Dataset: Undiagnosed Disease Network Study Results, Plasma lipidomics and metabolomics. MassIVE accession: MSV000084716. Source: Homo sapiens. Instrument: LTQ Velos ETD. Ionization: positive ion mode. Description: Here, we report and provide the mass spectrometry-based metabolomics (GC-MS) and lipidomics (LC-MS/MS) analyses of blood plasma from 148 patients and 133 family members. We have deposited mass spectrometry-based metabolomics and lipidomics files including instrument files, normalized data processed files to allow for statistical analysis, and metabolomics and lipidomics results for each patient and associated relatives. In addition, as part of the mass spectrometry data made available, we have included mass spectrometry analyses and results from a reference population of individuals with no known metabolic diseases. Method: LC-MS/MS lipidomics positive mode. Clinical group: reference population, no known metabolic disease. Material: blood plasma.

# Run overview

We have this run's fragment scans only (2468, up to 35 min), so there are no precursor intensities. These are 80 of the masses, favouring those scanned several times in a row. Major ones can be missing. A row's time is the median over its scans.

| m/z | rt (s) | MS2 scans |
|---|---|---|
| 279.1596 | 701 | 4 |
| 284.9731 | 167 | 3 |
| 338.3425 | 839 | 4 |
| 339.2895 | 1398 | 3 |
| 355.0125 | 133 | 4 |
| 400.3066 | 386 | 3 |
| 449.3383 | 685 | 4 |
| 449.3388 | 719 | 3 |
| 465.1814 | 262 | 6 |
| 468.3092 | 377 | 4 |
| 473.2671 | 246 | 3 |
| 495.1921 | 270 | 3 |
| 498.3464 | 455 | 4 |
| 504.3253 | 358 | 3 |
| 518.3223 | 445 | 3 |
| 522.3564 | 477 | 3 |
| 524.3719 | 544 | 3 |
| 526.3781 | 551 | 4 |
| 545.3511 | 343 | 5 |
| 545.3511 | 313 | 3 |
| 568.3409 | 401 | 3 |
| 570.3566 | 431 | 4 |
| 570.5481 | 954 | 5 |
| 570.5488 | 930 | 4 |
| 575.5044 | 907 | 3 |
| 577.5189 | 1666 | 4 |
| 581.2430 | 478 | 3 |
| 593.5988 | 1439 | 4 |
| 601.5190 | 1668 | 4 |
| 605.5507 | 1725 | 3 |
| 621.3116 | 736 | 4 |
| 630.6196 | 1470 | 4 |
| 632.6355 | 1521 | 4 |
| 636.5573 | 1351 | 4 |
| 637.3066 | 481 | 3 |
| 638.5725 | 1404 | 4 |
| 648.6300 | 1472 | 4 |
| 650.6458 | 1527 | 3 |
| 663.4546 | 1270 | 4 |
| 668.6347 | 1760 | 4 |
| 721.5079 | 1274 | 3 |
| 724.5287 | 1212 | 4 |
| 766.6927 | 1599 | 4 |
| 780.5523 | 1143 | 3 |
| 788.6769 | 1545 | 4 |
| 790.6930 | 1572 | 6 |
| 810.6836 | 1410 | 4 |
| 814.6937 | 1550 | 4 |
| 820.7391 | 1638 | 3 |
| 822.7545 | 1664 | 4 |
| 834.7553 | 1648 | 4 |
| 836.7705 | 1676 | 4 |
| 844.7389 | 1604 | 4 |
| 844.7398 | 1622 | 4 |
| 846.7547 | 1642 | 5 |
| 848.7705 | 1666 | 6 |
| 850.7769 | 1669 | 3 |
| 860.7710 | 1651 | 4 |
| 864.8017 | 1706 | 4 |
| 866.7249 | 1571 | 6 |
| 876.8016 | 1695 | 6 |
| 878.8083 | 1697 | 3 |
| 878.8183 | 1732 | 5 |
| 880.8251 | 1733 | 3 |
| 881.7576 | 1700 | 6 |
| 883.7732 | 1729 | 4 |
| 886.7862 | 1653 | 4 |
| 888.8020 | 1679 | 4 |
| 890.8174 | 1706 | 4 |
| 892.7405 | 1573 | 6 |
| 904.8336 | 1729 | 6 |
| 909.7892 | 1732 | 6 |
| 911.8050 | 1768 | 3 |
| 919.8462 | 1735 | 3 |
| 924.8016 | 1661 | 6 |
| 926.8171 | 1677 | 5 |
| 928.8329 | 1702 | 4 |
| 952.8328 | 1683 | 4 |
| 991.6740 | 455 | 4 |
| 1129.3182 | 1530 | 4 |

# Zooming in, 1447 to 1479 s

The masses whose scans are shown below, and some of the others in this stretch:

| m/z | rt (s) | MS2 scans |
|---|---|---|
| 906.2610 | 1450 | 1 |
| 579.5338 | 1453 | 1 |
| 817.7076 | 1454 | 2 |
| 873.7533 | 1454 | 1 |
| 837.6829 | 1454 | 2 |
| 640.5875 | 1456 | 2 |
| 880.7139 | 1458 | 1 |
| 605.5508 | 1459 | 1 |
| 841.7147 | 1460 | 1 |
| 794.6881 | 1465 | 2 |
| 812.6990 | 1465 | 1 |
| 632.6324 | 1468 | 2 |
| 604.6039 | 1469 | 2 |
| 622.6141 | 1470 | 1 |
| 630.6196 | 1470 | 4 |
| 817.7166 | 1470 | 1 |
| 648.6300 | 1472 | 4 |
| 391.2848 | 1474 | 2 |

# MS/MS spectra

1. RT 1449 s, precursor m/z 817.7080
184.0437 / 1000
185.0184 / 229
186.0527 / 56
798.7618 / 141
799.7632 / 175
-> Tentatively the lipid SM 42:1;O2 (C47H95N2O6P, [M+H]+). What was isolated is the M+2 isotope of that ion.

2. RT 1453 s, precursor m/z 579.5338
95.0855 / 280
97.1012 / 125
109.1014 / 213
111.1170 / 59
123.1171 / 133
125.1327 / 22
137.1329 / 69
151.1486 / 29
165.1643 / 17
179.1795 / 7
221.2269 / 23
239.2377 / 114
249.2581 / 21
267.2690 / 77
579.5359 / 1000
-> Tentative composition C37H71O4+.
Peaks:
579.5359 = precursor
267.2690 = C18H35O+
249.2581 = C18H33+
239.2377 = C16H31O+
221.2269 = C16H29+
165.1643 = C12H21+
151.1486 = C11H19+
137.1329 = C10H17+
125.1327 = C9H17+
123.1171 = C9H15+
111.1170 = C8H15+
109.1014 = C8H13+
97.1012 = C7H13+
95.0855 = C7H11+

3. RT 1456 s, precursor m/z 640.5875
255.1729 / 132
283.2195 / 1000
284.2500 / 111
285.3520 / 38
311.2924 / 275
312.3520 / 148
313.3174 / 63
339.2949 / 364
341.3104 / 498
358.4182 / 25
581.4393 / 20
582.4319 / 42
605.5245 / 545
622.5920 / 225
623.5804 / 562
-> Ion formula C39H78NO5+; adduct and structure open.

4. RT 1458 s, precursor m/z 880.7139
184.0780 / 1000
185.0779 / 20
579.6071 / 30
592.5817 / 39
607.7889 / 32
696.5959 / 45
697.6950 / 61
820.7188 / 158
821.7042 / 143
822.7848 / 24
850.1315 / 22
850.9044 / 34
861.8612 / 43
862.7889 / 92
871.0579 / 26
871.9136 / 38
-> Ion formula C52H99NO7P+; adduct and structure open. A better scan would help confirm this.

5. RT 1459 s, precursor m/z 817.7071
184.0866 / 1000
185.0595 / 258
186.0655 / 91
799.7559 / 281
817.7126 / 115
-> Tentative composition C47H96N2O6P+. What was isolated is the M+2 isotope of that ion.

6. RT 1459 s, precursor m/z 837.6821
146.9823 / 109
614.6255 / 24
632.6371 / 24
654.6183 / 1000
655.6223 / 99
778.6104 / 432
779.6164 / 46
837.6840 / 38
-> Likely the lipid SM 42:1;O2 (C47H95N2O6P, [M+Na]+).
Peaks:
837.6840 = precursor
778.6104 = C44H86NNaO6P+ loss of C3H9N
146.9823 = C2H5NaO4P+

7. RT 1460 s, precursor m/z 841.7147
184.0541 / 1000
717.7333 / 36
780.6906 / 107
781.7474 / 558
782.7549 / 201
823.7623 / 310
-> Tentative composition C49H98N2O6P+. A better scan would help confirm this. Much of the strong signal is not assigned to this ion.

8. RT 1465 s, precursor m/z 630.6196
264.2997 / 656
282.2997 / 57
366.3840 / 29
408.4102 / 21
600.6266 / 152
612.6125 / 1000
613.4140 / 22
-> Tentative composition C42H80NO2+. A better scan would help confirm this.

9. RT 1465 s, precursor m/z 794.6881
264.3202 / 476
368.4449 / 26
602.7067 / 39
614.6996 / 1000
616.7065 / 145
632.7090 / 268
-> Ion formula C48H92NO7+; adduct and structure open. A better scan would help confirm this.

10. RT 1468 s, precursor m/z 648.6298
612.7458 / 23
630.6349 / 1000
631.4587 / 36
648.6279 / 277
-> Ion formula C42H82NO3+; adduct and structure open. A better scan would help confirm this. Much of the strong signal is not assigned to this ion.

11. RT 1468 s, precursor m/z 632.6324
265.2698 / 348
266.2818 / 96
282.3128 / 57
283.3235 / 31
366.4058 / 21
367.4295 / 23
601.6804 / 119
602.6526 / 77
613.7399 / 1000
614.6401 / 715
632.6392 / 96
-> Ion formula C42H82NO2+; adduct and structure open. A better scan would help confirm this. Much of the strong signal is not assigned to this ion.

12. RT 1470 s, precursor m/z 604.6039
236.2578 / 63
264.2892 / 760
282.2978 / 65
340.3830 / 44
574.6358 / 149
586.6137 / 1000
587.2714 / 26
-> Ion formula C40H78NO2+; adduct and structure open. A better scan would help confirm this. Much of the strong signal is not assigned to this ion.

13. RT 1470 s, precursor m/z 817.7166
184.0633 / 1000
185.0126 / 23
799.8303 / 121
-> Tentative composition C47H98N2O6P+. A better scan would help confirm this.

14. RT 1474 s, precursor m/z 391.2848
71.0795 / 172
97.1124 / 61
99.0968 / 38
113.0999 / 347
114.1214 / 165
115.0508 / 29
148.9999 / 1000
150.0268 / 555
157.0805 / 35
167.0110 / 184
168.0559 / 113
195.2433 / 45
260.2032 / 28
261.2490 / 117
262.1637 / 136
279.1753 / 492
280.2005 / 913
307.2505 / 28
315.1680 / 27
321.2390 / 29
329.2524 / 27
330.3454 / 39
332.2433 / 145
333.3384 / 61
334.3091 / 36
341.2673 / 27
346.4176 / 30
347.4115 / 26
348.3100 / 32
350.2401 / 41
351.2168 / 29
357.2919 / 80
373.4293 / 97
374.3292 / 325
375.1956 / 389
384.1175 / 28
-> Tentative composition C24H39O4+. Much of the strong signal is not assigned to this ion.

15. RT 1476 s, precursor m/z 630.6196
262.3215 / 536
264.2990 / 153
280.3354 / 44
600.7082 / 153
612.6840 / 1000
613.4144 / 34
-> Ion formula C42H80NO2+; adduct and structure open. A better scan would help confirm this. Much of the strong signal is not assigned to this ion.

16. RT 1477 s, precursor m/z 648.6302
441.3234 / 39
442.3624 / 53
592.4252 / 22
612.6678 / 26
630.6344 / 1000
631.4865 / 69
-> Ion formula C42H82NO3+; adduct and structure open. A better scan would help confirm this.

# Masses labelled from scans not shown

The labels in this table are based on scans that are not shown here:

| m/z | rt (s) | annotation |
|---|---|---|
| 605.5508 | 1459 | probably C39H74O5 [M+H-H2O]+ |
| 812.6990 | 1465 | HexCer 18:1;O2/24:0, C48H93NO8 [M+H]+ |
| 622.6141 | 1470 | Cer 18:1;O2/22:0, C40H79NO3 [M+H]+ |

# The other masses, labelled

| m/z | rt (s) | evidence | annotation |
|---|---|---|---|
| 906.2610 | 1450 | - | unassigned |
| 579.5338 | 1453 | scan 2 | tentatively C37H71O4+ |
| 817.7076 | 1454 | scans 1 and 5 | perhaps an isotope peak of C47H96N2O6P+ |
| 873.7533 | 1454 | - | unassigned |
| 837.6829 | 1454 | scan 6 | likely SM 42:1;O2, C47H95N2O6P [M+Na]+ |
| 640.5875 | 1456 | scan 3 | probably C39H78NO5+ |
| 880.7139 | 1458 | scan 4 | probably C52H99NO7P+ |
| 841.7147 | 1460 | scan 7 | tentatively C49H98N2O6P+ (the spectrum may be mixed) |
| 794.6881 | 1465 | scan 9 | probably C48H92NO7+ |
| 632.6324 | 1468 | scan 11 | probably C42H82NO2+ (the spectrum may be mixed) |
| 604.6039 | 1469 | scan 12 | probably C40H78NO2+ (the spectrum may be mixed) |
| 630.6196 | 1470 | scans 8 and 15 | tentatively C42H80NO2+ |
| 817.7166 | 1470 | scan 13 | tentatively C47H98N2O6P+ |
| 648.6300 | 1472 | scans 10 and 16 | probably C42H82NO3+ (the spectrum may be mixed) |
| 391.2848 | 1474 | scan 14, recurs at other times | tentatively C24H39O4+ (the spectrum may be mixed) (perhaps background, or a peak's tail) |